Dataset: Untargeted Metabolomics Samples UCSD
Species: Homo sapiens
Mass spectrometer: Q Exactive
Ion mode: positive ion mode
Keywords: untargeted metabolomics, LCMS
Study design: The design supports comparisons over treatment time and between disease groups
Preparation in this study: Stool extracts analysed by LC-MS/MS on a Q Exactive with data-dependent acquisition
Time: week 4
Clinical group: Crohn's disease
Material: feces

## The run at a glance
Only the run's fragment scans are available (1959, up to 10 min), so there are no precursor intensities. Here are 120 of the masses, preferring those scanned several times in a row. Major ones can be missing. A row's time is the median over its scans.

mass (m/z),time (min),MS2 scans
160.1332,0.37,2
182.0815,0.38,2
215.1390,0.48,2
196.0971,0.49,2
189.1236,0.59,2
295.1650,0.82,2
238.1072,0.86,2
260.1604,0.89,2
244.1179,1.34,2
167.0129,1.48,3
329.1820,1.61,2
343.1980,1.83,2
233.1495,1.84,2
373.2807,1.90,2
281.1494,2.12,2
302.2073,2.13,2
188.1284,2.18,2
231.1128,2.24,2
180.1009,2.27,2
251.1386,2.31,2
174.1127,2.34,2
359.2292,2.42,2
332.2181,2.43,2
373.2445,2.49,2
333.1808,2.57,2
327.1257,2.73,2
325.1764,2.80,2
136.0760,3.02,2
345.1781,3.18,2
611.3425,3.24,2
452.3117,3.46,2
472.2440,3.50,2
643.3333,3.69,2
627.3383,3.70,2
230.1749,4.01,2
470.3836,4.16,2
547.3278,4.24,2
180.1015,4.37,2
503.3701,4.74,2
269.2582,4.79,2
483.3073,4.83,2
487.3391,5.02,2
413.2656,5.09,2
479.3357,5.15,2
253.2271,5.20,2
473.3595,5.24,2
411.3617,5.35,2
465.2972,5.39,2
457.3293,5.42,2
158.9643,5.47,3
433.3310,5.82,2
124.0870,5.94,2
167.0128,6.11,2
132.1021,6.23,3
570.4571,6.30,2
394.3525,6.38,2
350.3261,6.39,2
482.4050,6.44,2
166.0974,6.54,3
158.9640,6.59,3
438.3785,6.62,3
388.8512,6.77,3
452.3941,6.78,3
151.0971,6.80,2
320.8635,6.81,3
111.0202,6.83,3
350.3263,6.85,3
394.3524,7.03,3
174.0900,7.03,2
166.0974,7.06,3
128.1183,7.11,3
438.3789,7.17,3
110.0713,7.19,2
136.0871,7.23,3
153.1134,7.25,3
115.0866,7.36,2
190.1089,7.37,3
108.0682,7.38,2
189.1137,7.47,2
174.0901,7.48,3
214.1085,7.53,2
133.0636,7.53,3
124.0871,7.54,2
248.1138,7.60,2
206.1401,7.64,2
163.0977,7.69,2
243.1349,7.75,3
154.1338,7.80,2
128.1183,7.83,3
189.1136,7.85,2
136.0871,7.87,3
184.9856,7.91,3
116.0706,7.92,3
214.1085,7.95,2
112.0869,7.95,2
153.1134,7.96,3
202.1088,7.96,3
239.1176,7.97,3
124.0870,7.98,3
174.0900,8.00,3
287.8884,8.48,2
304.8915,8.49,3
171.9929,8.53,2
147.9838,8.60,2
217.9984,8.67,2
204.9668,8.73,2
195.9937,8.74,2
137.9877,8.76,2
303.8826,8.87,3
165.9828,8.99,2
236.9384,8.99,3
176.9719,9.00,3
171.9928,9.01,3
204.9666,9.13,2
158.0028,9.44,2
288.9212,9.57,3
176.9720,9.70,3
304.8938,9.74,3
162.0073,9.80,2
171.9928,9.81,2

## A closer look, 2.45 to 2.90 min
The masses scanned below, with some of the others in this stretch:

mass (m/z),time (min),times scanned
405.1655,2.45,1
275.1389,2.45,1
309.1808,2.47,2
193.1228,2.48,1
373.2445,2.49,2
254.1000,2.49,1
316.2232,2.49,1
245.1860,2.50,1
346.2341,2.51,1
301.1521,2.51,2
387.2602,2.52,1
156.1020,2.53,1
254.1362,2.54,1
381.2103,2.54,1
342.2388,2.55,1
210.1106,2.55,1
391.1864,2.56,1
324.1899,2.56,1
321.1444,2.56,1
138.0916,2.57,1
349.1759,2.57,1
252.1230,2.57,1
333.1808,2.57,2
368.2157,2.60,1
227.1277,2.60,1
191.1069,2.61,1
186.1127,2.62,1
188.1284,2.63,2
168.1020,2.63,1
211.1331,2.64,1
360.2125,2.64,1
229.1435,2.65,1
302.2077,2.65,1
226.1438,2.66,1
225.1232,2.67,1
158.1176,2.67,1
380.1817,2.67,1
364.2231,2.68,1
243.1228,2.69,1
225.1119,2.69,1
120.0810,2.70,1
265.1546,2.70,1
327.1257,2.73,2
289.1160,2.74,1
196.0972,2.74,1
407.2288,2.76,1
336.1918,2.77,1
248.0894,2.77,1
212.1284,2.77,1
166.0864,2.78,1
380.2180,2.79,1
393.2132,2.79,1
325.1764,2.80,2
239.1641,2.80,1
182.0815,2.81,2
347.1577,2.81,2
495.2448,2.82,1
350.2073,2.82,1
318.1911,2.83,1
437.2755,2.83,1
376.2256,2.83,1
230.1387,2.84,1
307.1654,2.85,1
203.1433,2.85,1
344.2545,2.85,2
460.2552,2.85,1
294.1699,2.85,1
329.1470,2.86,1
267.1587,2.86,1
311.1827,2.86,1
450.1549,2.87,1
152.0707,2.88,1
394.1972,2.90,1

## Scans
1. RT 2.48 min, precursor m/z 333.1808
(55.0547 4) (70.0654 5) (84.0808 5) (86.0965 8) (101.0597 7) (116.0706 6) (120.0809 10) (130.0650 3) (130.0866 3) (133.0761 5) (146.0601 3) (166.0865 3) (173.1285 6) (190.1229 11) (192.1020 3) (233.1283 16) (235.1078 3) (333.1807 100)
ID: Tentative composition C18H25N2O4+. The call may need more than this one scan. (p = 0.58).
Assigned peaks: m/z 55.0547 C4H7+ | m/z 70.0654 C4H8N+ | m/z 84.0808 C5H10N+ | m/z 86.0965 C5H12N+ | m/z 101.0597 C5H9O2+ | m/z 116.0706 C5H10NO2+ | m/z 120.0809 C8H10N+ | m/z 130.0650 C9H8N+ | m/z 130.0866 C6H12NO2+ | m/z 133.0761 C8H9N2+ | m/z 146.0601 C9H8NO+ | m/z 166.0865 C9H12NO2+ | m/z 173.1285 C8H17N2O2+ | m/z 190.1229 C12H16NO+ | m/z 192.1020 C11H14NO2+ | m/z 233.1283 C13H17N2O2+ | m/z 235.1078 C12H15N2O3+ (C6H10O lost) | m/z 333.1807 precursor

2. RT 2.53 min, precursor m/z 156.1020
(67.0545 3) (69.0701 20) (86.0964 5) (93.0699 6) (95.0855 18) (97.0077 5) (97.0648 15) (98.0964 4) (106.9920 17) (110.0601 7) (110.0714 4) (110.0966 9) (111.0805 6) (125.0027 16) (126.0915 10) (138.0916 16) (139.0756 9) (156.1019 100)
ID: C8H14NO2+; most likely C8H13NO2 as [M+H]+. No structure assigned. (p = 0.79).
Assigned peaks: m/z 67.0545 C5H7+ (C3H7NO2 lost) | m/z 69.0701 C5H9+ (C3H5NO2 lost) | m/z 86.0964 C5H12N+ (C3H2O2 lost) | m/z 93.0699 C7H9+ (CH5NO2 lost) | m/z 95.0855 C7H11+ (CH3NO2 lost) | m/z 97.0648 C6H9O+ (C2H5NO lost) | m/z 98.0964 C6H12N+ (C2H2O2 lost) | m/z 110.0601 C6H8NO+ (C2H6O lost) | m/z 110.0966 C7H12N+ (CH2O2 lost) | m/z 111.0805 C7H11O+ (CH3NO lost) | m/z 126.0915 C7H12NO+ (CH2O lost) | m/z 138.0916 C8H12NO+ (H2O lost) | m/z 139.0756 C8H11O2+ (NH3 lost) | m/z 156.1019 precursor

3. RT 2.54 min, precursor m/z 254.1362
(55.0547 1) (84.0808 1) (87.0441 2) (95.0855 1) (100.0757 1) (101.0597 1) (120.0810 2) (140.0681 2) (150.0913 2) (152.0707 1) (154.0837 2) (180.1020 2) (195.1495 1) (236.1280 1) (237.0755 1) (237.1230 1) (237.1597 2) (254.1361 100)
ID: C11H21NNaO4+; most likely C11H21NO4 as [M+Na]+. No structure assigned. This ion alone may not settle the call. (p = 0.84).
Assigned peaks: m/z 55.0547 C4H7+ | m/z 84.0808 C5H10N+ | m/z 87.0441 C4H7O2+ | m/z 95.0855 C7H11+ | m/z 100.0757 C5H10NO+ | m/z 101.0597 C5H9O2+ | m/z 120.0810 C8H10N+ | m/z 140.0681 C5H11NNaO2+ | m/z 150.0913 C9H12NO+ | m/z 152.0707 C8H10NO2+ | m/z 154.0837 C6H13NNaO2+ | m/z 180.1020 C10H14NO2+ | m/z 254.1361 precursor

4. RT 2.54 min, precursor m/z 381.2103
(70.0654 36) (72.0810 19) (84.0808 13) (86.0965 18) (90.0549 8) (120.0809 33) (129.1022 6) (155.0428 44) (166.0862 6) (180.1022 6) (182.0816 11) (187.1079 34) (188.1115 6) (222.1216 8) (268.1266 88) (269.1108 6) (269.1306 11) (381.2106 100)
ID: Tentatively Leu-Asn-Ile, CCC(C)C(NC(=O)C(CC(N)=O)NC(=O)C(N)CC(C)C)C(=O)O or a related isomer (C16H30N4O5, [M+Na]+). (p = 0.50).
Assigned peaks: m/z 70.0654 C4H8N+ | m/z 72.0810 C4H10N+ | m/z 84.0808 C5H10N+ | m/z 86.0965 C5H12N+ | m/z 90.0549 C3H8NO2+ | m/z 120.0809 C8H10N+ | m/z 129.1022 C6H13N2O+ | m/z 155.0428 C4H8N2NaO3+ | m/z 166.0862 C9H12NO2+ | m/z 180.1022 C10H14NO2+ | m/z 182.0816 C9H12NO3+ | m/z 187.1079 C8H15N2O3+ | m/z 222.1216 C9H17N3NaO2+ | m/z 268.1266 C10H19N3NaO4+ | m/z 269.1108 C10H18N2NaO5+ | m/z 381.2106 precursor

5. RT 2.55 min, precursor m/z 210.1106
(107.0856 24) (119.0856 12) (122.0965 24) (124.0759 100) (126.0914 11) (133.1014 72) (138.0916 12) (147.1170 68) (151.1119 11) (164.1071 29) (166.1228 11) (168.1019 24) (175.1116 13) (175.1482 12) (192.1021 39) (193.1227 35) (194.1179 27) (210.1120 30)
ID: Tentative composition C9H17NNaO3+. This ion alone may not settle the call.

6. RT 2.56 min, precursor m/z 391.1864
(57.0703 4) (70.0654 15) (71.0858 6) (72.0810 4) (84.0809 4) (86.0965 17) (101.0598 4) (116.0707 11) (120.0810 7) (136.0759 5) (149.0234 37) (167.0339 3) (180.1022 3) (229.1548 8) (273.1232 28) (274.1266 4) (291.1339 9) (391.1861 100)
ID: Formula candidates: C20H27N2O6+ 0.68. Assuming C20H27N2O6+: assigned product ions: 291.1339 C15H19N2O4+, 273.1232 C15H17N2O3+, 229.1548 C11H21N2O3+, 180.1022 C10H14NO2+, 167.0339 C8H7O4+, 149.0234 C8H5O3+, 136.0759 C8H10NO+, 120.0810 C8H10N+, 116.0707 C5H10NO2+, 101.0598 C5H9O2+, 86.0965 C5H12N+, 84.0809 C5H10N+, 72.0810 C4H10N+, 71.0858 C5H11+, 70.0654 C4H8N+, 57.0703 C4H9+.

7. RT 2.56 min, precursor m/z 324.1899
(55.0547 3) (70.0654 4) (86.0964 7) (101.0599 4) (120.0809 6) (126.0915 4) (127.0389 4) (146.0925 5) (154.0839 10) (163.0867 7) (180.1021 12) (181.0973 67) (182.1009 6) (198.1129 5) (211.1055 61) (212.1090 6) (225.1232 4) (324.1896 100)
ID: Tentative composition C14H27N3NaO4+. (p = 0.50).
Assigned peaks: m/z 55.0547 C4H7+ | m/z 70.0654 C4H8N+ | m/z 86.0964 C5H12N+ | m/z 101.0599 C5H9O2+ | m/z 120.0809 C8H10N+ | m/z 126.0915 C7H12NO+ | m/z 127.0389 C6H7O3+ | m/z 146.0925 C5H12N3O2+ | m/z 154.0839 C6H13NNaO2+ | m/z 163.0867 C9H11N2O+ | m/z 180.1021 C10H14NO2+ | m/z 181.0973 C9H13N2O2+ | m/z 198.1129 C10H16NO3+ | m/z 211.1055 C8H16N2NaO3+ | m/z 225.1232 C11H17N2O3+ | m/z 324.1896 precursor

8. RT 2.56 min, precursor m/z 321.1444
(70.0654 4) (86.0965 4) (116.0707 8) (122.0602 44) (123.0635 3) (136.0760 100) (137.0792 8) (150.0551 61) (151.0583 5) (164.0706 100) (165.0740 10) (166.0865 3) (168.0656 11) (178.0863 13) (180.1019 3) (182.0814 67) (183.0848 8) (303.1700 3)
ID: Tentative composition C16H21N2O5+. The call may need more than this one scan. (p = 0.68).
Assigned peaks: m/z 86.0965 C5H12N+ | m/z 116.0707 C5H10NO2+ | m/z 122.0602 C7H8NO+ | m/z 136.0760 C8H10NO+ | m/z 150.0551 C8H8NO2+ | m/z 164.0706 C9H10NO2+ | m/z 168.0656 C8H10NO3+ | m/z 178.0863 C10H12NO2+ | m/z 182.0814 C9H12NO3+

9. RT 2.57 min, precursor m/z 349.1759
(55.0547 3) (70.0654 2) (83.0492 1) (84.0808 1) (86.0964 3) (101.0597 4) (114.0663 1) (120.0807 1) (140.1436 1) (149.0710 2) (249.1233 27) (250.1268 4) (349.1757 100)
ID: The ion is C18H25N2O5+. A better scan would help confirm this. (p = 0.94).
Assigned peaks: m/z 55.0547 C4H7+ | m/z 70.0654 C4H8N+ | m/z 83.0492 C5H7O+ | m/z 84.0808 C5H10N+ | m/z 86.0964 C5H12N+ | m/z 101.0597 C5H9O2+ | m/z 120.0807 C8H10N+ | m/z 149.0710 C8H9N2O+ | m/z 249.1233 C13H17N2O3+ | m/z 349.1757 precursor

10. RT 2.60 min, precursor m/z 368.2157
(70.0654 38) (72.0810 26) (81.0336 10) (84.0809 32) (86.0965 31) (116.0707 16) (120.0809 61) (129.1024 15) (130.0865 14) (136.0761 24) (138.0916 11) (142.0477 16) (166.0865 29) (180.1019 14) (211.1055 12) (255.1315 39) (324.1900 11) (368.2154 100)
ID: Tentative composition C16H31N3NaO5+. This ion alone may not settle the call. (p = 0.74).
Assigned peaks: m/z 70.0654 C4H8N+ | m/z 72.0810 C4H10N+ | m/z 81.0336 C5H5O+ | m/z 84.0809 C5H10N+ | m/z 86.0965 C5H12N+ | m/z 116.0707 C5H10NO2+ | m/z 120.0809 C8H10N+ | m/z 129.1024 C6H13N2O+ | m/z 130.0865 C6H12NO2+ | m/z 136.0761 C8H10NO+ | m/z 138.0916 C8H12NO+ | m/z 142.0477 C4H9NNaO3+ | m/z 166.0865 C9H12NO2+ | m/z 180.1019 C10H14NO2+ | m/z 211.1055 C8H16N2NaO3+ | m/z 255.1315 C10H20N2NaO4+ | m/z 324.1900 C14H27N3NaO4+ (C2H4O lost) | m/z 368.2154 precursor

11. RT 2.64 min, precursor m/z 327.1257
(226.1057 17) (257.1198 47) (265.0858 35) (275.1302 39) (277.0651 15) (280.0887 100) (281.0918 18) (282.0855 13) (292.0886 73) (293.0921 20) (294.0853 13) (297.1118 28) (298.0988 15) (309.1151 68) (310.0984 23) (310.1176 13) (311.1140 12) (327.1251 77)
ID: Tentatively OC1Cc2cccnc2C(=C2CCNCC2)c2ccc(Cl)cc21 or a related isomer (C19H19ClN2O, [M+H]+). (p = 0.51). Class: Benzazepines.
Assigned peaks: m/z 257.1198 C19H15N+• | m/z 277.0651 C18H12ClN+• | m/z 280.0887 C18H15ClN+ (CH5NO lost) | m/z 292.0886 C19H15ClN+ (H2O + NH3 lost) | m/z 298.0988 C18H17ClNO+ (CH3N lost) | m/z 309.1151 C19H18ClN2+ (H2O lost) | m/z 310.0984 C19H17ClNO+ (NH3 lost) | m/z 327.1251 precursor
Possible structures for C19H19ClN2O [M+H]+ (probability): OC1Cc2cccnc2C(=C2CCNCC2)c2ccc(Cl)cc21 11% | OC1Cc2cc(Cl)ccc2C(=C2CCNCC2)c2ncccc21 9% | [O-][n+]1cccc2c1C(=C1CCNCC1)c1ccc(Cl)cc1CC2 4% | OC1(C2CCNCC2)c2ccc(Cl)cc2C=Cc2cccnc21 3% | none of these 73%

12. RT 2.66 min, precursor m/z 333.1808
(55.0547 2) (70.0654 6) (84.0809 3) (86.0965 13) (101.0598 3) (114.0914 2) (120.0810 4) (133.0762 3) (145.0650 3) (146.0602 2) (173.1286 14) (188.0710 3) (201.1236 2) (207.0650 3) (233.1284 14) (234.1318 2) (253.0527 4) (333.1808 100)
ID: C18H25N2O4+; most likely C18H24N2O4 as [M+H]+. No structure assigned. A better scan would help confirm this. (p = 0.75).
Assigned peaks: m/z 55.0547 C4H7+ | m/z 70.0654 C4H8N+ | m/z 84.0809 C5H10N+ | m/z 86.0965 C5H12N+ | m/z 101.0598 C5H9O2+ | m/z 114.0914 C6H12NO+ | m/z 120.0810 C8H10N+ | m/z 133.0762 C8H9N2+ | m/z 145.0650 C10H9O+ | m/z 146.0602 C9H8NO+ | m/z 173.1286 C8H17N2O2+ | m/z 188.0710 C11H10NO2+ | m/z 201.1236 C9H17N2O3+ | m/z 207.0650 C11H11O4+ | m/z 233.1284 C13H17N2O2+ | m/z 333.1808 precursor

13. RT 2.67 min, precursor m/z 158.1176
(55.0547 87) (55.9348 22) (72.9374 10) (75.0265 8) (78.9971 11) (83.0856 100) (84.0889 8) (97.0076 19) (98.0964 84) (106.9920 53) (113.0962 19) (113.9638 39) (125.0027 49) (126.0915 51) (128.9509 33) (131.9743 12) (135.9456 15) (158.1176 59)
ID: C8H16NO2+; most likely C8H15NO2 as [M+H]+. No structure assigned. (p = 0.85).
Assigned peaks: m/z 55.0547 C4H7+ | m/z 83.0856 C6H11+ (C2H5NO2 lost) | m/z 98.0964 C6H12N+ (C2H4O2 lost) | m/z 113.0962 C7H13O+ (CH3NO lost) | m/z 126.0915 C7H12NO+ (CH4O lost) | m/z 158.1176 precursor

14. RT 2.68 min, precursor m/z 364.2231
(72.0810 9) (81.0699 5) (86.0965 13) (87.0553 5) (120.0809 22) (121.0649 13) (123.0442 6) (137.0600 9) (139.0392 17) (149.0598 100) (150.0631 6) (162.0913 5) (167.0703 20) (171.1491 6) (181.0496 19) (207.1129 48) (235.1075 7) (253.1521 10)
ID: Tentative composition C19H30N3O4+. (p = 0.53).
Assigned peaks: m/z 72.0810 C4H10N+ | m/z 81.0699 C6H9+ | m/z 86.0965 C5H12N+ | m/z 87.0553 C3H7N2O+ | m/z 120.0809 C8H10N+ | m/z 121.0649 C8H9O+ | m/z 123.0442 C7H7O2+ | m/z 137.0600 C8H9O2+ | m/z 139.0392 C7H7O3+ | m/z 149.0598 C9H9O2+ | m/z 162.0913 C10H12NO+ | m/z 167.0703 C9H11O3+ | m/z 171.1491 C9H19N2O+ | m/z 181.0496 C9H9O4+ | m/z 207.1129 C11H15N2O2+ | m/z 235.1075 C12H15N2O3+

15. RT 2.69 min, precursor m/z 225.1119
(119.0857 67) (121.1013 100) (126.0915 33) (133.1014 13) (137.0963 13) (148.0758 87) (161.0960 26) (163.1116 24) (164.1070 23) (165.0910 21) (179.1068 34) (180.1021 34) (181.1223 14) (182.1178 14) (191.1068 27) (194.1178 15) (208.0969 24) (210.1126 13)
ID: C12H17O4+; most likely C12H16O4 as [M+H]+. No structure assigned. (p = 0.87).
Assigned peaks: m/z 119.0857 C9H11+ | m/z 121.1013 C9H13+ | m/z 133.1014 C10H13+ (C2H4O4 lost) | m/z 137.0963 C9H13O+ (C3H4O3 lost) | m/z 161.0960 C11H13O+ (CH2O2 + H2O lost) | m/z 163.1116 C11H15O+ (CH2O3 lost) | m/z 165.0910 C10H13O2+ (C2H4O2 lost) | m/z 179.1068 C11H15O2+ (CH2O2 lost) | m/z 181.1223 C11H17O2+ (CO2 lost)

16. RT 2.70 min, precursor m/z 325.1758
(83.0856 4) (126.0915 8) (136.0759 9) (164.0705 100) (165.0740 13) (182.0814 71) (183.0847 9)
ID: Tentative composition C16H25N2O5+. This ion alone may not settle the call. (p = 0.56).
Assigned peaks: m/z 126.0915 C7H12NO+ | m/z 136.0759 C8H10NO+ | m/z 164.0705 C9H10NO2+ | m/z 182.0814 C9H12NO3+

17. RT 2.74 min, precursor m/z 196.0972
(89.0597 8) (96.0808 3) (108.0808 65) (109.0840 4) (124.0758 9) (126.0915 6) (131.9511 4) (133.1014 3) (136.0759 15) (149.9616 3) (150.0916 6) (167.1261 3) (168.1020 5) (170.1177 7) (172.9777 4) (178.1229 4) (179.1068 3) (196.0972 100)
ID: Tentative composition C10H14NO3+. (p = 0.78).
Assigned peaks: m/z 89.0597 C4H9O2+ | m/z 96.0808 C6H10N+ | m/z 108.0808 C7H10N+ (C3H4O3 lost) | m/z 124.0758 C7H10NO+ (C3H4O2 lost) | m/z 126.0915 C7H12NO+ (C3H2O2 lost) | m/z 136.0759 C8H10NO+ (C2H4O2 lost) | m/z 150.0916 C9H12NO+ (CH2O2 lost) | m/z 168.1020 C9H14NO2+ (CO lost) | m/z 196.0972 precursor
Possible structures for C10H13NO3 [M+H]+ (probability): 3-(5-formyl-2,4-dimethyl-1H-pyrrol-3-yl)propanoic acid, Cc1[nH]c(C=O)c(C)c1CCC(=O)O 14% | none of these 86%

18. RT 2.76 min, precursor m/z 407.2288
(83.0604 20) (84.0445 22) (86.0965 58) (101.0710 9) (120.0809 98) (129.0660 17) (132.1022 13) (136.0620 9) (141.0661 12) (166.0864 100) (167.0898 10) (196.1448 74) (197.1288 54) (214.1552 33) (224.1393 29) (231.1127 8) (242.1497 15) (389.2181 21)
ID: Tentatively Gln-Leu-Phe, CC(C)CC(NC(=O)C(N)CCC(N)=O)C(=O)NC(Cc1ccccc1)C(=O)O or a related isomer (C20H30N4O5, [M+H]+). (p = 0.52). Class: Polypeptides.
Assigned peaks: m/z 83.0604 C4H7N2+ | m/z 84.0445 C4H6NO+ | m/z 86.0965 C5H12N+ | m/z 101.0710 C4H9N2O+ | m/z 120.0809 C8H10N+ | m/z 129.0660 C5H9N2O2+ | m/z 132.1022 C6H14NO2+ | m/z 141.0661 C6H9N2O2+ | m/z 166.0864 C9H12NO2+ | m/z 196.1448 C10H18N3O+ | m/z 197.1288 C10H17N2O2+ | m/z 214.1552 C10H20N3O2+ | m/z 224.1393 C11H18N3O2+ | m/z 231.1127 C13H15N2O2+ | m/z 242.1497 C11H20N3O3+ | m/z 389.2181 C20H29N4O4+ (H2O lost)
Possible structures for C20H30N4O5 [M+H]+ (probability): Gln-Leu-Phe, CC(C)CC(NC(=O)C(N)CCC(N)=O)C(=O)NC(Cc1ccccc1)C(=O)O 23% | Gln-Ile-Phe, CCC(C)C(NC(=O)C(N)CCC(N)=O)C(=O)NC(Cc1ccccc1)C(=O)O 11% | none of these 66%

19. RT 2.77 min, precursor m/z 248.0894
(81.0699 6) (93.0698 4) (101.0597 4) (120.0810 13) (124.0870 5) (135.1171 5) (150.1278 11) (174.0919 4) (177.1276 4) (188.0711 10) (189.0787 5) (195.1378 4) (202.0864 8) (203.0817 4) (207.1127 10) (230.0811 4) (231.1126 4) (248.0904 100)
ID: The ion is C11H15NNaO4+. This ion alone may not settle the call.

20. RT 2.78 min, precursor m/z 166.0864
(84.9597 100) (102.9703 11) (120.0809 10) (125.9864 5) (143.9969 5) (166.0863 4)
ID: The ion is C9H12NO2+. Much of the strong signal is not assigned to this ion.

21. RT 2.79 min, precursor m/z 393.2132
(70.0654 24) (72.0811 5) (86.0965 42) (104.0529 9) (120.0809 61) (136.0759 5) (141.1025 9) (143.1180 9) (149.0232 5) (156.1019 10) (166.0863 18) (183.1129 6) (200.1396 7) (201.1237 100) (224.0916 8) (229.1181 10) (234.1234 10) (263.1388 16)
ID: Tentatively Asn-Ile-Phe, CCC(C)C(NC(=O)C(N)CC(N)=O)C(=O)NC(Cc1ccccc1)C(=O)O or a related isomer (C19H28N4O5, [M+H]+). (p = 0.51). Class: Polypeptides.
Assigned peaks: m/z 70.0654 C4H8N+ | m/z 72.0811 C4H10N+ | m/z 86.0965 C5H12N+ | m/z 120.0809 C8H10N+ | m/z 136.0759 C8H10NO+ | m/z 141.1025 C7H13N2O+ | m/z 143.1180 C7H15N2O+ | m/z 149.0232 C8H5O3+ | m/z 156.1019 C8H14NO2+ | m/z 166.0863 C9H12NO2+ | m/z 183.1129 C9H15N2O2+ | m/z 200.1396 C9H18N3O2+ | m/z 201.1237 C9H17N2O3+ | m/z 224.0916 C11H14NO4+ | m/z 229.1181 C10H17N2O4+ | m/z 234.1234 C12H16N3O2+ | m/z 263.1388 C14H19N2O3+

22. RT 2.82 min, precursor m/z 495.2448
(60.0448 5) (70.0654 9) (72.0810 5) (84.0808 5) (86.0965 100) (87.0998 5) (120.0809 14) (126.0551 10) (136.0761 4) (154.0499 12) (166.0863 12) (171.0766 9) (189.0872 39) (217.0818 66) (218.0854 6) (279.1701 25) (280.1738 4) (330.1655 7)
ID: C23H35N4O8+; most likely C23H34N4O8 as [M+H]+. No structure assigned. (p = 0.99). Class: Polypeptides.
Assigned peaks: m/z 60.0448 C2H6NO+ | m/z 70.0654 C4H8N+ | m/z 72.0810 C4H10N+ | m/z 84.0808 C5H10N+ | m/z 86.0965 C5H12N+ | m/z 120.0809 C8H10N+ | m/z 126.0551 C6H8NO2+ | m/z 154.0499 C7H8NO3+ | m/z 166.0863 C9H12NO2+ | m/z 171.0766 C7H11N2O3+ | m/z 189.0872 C7H13N2O4+ | m/z 217.0818 C8H13N2O5+ | m/z 279.1701 C15H23N2O3+ | m/z 330.1655 C14H24N3O6+

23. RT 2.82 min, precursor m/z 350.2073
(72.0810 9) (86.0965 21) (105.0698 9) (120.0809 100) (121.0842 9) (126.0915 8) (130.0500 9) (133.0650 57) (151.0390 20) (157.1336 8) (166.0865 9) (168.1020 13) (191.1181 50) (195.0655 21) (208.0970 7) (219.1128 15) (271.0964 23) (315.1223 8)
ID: C18H28N3O4+; most likely C18H27N3O4 as [M+H]+. No structure assigned. (p = 0.96).
Assigned peaks: m/z 72.0810 C4H10N+ | m/z 86.0965 C5H12N+ | m/z 105.0698 C8H9+ | m/z 120.0809 C8H10N+ | m/z 126.0915 C7H12NO+ | m/z 130.0500 C5H8NO3+ | m/z 133.0650 C9H9O+ | m/z 151.0390 C8H7O3+ | m/z 157.1336 C8H17N2O+ | m/z 166.0865 C9H12NO2+ | m/z 168.1020 C9H14NO2+ | m/z 191.1181 C11H15N2O+ | m/z 195.0655 C10H11O4+ | m/z 208.0970 C11H14NO3+ | m/z 219.1128 C12H15N2O2+

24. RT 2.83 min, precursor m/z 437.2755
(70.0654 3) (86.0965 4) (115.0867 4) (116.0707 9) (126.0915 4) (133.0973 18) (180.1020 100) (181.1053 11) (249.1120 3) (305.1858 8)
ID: Formula candidates: C22H37N4O5+ 0.80. If right, neutral C22H36N4O5, [M+H]+. Assuming C22H37N4O5+: fragment formulas: 305.1858 C17H25N2O3+, 180.1020 C10H14NO2+, 133.0973 C5H13N2O2+, 116.0707 C5H10NO2+.

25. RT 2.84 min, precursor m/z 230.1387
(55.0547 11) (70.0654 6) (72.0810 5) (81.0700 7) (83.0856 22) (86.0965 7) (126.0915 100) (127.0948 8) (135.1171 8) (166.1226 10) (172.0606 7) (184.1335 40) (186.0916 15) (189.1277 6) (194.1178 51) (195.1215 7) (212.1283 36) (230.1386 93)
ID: C11H20NO4+; most likely C11H19NO4 as [M+H]+. No structure assigned. (p = 0.79).
Assigned peaks: m/z 55.0547 C4H7+ | m/z 70.0654 C4H8N+ | m/z 72.0810 C4H10N+ | m/z 81.0700 C6H9+ | m/z 83.0856 C6H11+ | m/z 86.0965 C5H12N+ | m/z 126.0915 C7H12NO+ | m/z 135.1171 C10H15+ (CH5NO4 lost) | m/z 166.1226 C10H16NO+ (CH2O2 + H2O lost) | m/z 172.0606 C7H10NO4+ (C4H10 lost) | m/z 184.1335 C10H18NO2+ (CH2O2 lost) | m/z 194.1178 C11H16NO2+ (2 H2O lost) | m/z 212.1283 C11H18NO3+ (H2O lost) | m/z 230.1386 precursor

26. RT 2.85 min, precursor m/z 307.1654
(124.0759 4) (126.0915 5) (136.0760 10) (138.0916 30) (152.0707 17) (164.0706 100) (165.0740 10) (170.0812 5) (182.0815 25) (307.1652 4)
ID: The ion is C16H23N2O4+. (p = 0.99).
Assigned peaks: m/z 126.0915 C7H12NO+ | m/z 136.0760 C8H10NO+ | m/z 138.0916 C8H12NO+ | m/z 152.0707 C8H10NO2+ | m/z 164.0706 C9H10NO2+ | m/z 170.0812 C8H12NO3+ | m/z 182.0815 C9H12NO3+ | m/z 307.1652 precursor

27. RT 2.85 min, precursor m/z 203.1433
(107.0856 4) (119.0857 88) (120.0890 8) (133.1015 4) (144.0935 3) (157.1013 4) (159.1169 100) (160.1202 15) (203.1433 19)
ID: The ion is C14H19O+. (p = 0.99).
Assigned peaks: m/z 107.0856 C8H11+ (C6H8O lost) | m/z 119.0857 C9H11+ (C5H8O lost) | m/z 157.1013 C12H13+ (C2H6O lost) | m/z 159.1169 C12H15+ (C2H4O lost) | m/z 203.1433 precursor

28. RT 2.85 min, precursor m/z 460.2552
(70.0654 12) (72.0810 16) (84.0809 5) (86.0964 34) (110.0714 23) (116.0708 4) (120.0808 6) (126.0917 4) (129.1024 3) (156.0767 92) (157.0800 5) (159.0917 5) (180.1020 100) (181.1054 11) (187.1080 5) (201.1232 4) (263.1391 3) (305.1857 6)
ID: Formula candidates: C23H34N5O5+ 0.37. By mass alone: 159.0917 C10H11N2+, 156.0767 C6H10N3O2+, 120.0808 C8H10N+, 110.0714 C5H8N3+, 86.0964 C5H12N+, 84.0809 C5H10N+, 72.0810 C4H10N+, 70.0654 C4H8N+.

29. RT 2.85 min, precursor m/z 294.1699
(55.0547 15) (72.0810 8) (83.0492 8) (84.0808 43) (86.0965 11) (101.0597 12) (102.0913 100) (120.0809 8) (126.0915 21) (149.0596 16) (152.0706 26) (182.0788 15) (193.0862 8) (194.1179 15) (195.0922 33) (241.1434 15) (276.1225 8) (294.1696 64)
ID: The ion is C16H24NO4+. (p = 0.93).
Assigned peaks: m/z 55.0547 C4H7+ | m/z 72.0810 C4H10N+ | m/z 83.0492 C5H7O+ | m/z 84.0808 C5H10N+ | m/z 86.0965 C5H12N+ | m/z 101.0597 C5H9O2+ | m/z 102.0913 C5H12NO+ | m/z 120.0809 C8H10N+ | m/z 126.0915 C7H12NO+ | m/z 149.0596 C9H9O2+ | m/z 152.0706 C8H10NO2+ | m/z 193.0862 C11H13O3+ | m/z 194.1179 C11H16NO2+ | m/z 241.1434 C13H21O4+ (C3H3N lost) | m/z 294.1696 precursor

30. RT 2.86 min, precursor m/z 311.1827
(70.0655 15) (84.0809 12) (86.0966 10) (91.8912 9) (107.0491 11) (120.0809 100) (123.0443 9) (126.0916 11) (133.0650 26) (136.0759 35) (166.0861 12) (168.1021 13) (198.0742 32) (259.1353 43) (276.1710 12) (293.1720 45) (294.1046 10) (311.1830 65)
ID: Precursor loses H2O to 293.1720. By mass alone: 136.0759 C8H10NO+, 126.0916 C7H12NO+, 120.0809 C8H10N+, 107.0491 C7H7O+, 86.0966 C5H12N+, 84.0809 C5H10N+, 70.0655 C4H8N+.

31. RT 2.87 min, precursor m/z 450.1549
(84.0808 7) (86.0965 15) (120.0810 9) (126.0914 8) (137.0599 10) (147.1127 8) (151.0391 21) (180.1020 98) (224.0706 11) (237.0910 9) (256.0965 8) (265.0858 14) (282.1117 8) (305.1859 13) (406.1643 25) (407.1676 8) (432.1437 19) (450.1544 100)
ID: C25H24NO7+; most likely C25H23NO7 as [M+H]+. No structure assigned. (p = 0.75).
Assigned peaks: m/z 84.0808 C5H10N+ | m/z 86.0965 C5H12N+ | m/z 120.0810 C8H10N+ | m/z 126.0914 C7H12NO+ | m/z 137.0599 C8H9O2+ | m/z 151.0391 C8H7O3+ | m/z 180.1020 C10H14NO2+ | m/z 224.0706 C14H10NO2+ | m/z 237.0910 C16H13O2+ | m/z 256.0965 C15H14NO3+ | m/z 265.0858 C17H13O3+ | m/z 282.1117 C17H16NO3+ | m/z 406.1643 C24H24NO5+ (CO2 lost) | m/z 432.1437 C25H22NO6+ (H2O lost) | m/z 450.1544 precursor

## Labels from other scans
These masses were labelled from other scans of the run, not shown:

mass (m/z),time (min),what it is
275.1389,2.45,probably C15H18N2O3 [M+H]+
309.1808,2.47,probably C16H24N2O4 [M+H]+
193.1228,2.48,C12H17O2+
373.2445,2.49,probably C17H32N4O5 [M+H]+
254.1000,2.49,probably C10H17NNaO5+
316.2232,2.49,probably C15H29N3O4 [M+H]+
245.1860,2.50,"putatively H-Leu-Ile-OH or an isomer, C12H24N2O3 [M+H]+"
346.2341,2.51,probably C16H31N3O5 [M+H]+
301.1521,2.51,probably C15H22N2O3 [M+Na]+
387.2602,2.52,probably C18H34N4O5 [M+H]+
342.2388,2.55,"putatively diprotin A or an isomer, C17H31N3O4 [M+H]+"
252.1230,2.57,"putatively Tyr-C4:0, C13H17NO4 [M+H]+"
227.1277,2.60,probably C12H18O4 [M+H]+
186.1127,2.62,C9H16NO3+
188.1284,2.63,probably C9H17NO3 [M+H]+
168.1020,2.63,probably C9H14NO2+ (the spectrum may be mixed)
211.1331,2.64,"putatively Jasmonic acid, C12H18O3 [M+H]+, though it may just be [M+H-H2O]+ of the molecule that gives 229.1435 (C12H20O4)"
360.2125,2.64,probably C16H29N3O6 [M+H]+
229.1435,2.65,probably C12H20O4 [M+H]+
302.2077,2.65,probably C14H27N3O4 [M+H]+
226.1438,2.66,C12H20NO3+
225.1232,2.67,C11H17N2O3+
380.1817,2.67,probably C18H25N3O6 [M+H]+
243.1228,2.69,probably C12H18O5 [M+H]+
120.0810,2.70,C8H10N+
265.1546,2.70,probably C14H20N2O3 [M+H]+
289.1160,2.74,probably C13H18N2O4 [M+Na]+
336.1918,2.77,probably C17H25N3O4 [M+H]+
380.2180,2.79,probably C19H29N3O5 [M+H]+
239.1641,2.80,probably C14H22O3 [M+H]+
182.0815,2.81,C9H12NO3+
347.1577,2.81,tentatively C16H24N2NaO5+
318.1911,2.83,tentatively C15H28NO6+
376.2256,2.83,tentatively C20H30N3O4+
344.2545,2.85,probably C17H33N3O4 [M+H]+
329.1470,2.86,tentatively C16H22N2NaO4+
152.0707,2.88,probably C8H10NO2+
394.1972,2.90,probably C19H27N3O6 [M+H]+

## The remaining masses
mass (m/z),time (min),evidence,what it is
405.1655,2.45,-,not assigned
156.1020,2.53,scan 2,probably C8H13NO2 [M+H]+
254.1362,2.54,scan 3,probably C11H21NO4 [M+Na]+
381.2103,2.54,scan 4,"tentatively Leu-Asn-Ile or an isomer, C16H30N4O5 [M+Na]+"
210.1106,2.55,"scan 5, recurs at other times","tentatively C9H17NNaO3+ (perhaps background, or a peak's tail)"
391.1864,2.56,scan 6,not assigned
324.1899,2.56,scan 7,tentatively C14H27N3NaO4+
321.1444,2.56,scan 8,tentatively C16H21N2O5+
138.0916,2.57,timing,probably [M+H-H2O]+ of the molecule that gives 156.1020 (C8H13NO2)
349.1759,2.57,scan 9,probably C18H25N2O5+
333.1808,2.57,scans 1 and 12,probably C18H24N2O4 [M+H]+
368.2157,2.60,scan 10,tentatively C16H31N3NaO5+
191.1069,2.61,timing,probably [M+H-2H2O]+ of the molecule that gives 227.1277 (C12H18O4)
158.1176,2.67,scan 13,probably C8H15NO2 [M+H]+
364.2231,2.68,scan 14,tentatively C19H30N3O4+
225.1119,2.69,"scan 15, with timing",probably [M+H-H2O]+ of the molecule that gives 243.1228 (C12H18O5)
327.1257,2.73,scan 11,"tentatively OC1Cc2cccnc2C(=C2CCNCC2)c2ccc(Cl)cc21 or an isomer, C19H19ClN2O [M+H]+"
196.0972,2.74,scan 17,tentatively C10H14NO3+
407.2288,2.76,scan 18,"tentatively Gln-Leu-Phe or an isomer, C20H30N4O5 [M+H]+"
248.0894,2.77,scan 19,probably C11H15NNaO4+
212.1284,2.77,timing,probably [M+H-H2O]+ of the molecule that gives 230.1387 (C11H19NO4)
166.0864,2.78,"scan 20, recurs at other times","probably C9H12NO2+ (the spectrum may be mixed) (perhaps background, or a peak's tail)"
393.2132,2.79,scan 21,"tentatively Asn-Ile-Phe or an isomer, C19H28N4O5 [M+H]+"
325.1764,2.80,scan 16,tentatively C16H25N2O5+
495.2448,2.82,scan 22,probably C23H34N4O8 [M+H]+
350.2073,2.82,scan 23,probably C18H27N3O4 [M+H]+
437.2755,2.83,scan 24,not assigned
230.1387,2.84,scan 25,probably C11H19NO4 [M+H]+
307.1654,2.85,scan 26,C16H23N2O4+
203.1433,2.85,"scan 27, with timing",probably [M+H-2H2O]+ of the molecule that gives 239.1641 (C14H22O3)
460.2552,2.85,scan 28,not assigned
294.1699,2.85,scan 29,C16H24NO4+
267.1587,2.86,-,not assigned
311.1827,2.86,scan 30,not assigned
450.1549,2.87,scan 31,probably C25H23NO7 [M+H]+

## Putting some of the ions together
- At 2.53 min, 2 masses probably come from one molecule, C8H13NO2: 156.1020 [M+H]+ and 138.0916 [M+H-H2O]+.
- At 2.60 min, 2 masses probably come from one molecule, C12H18O4: 227.1277 [M+H]+ and 191.1069 [M+H-2H2O]+.
- At 2.69 min, 2 masses probably come from one molecule, C12H18O5: 243.1228 [M+H]+ and 225.1119 [M+H-H2O]+.
- At 2.80 min, 2 masses probably come from one molecule, C14H22O3: 239.1641 [M+H]+ and 203.1433 [M+H-2H2O]+.
- At 2.84 min, 2 masses probably come from one molecule, C11H19NO4: 230.1387 [M+H]+ and 212.1284 [M+H-H2O]+.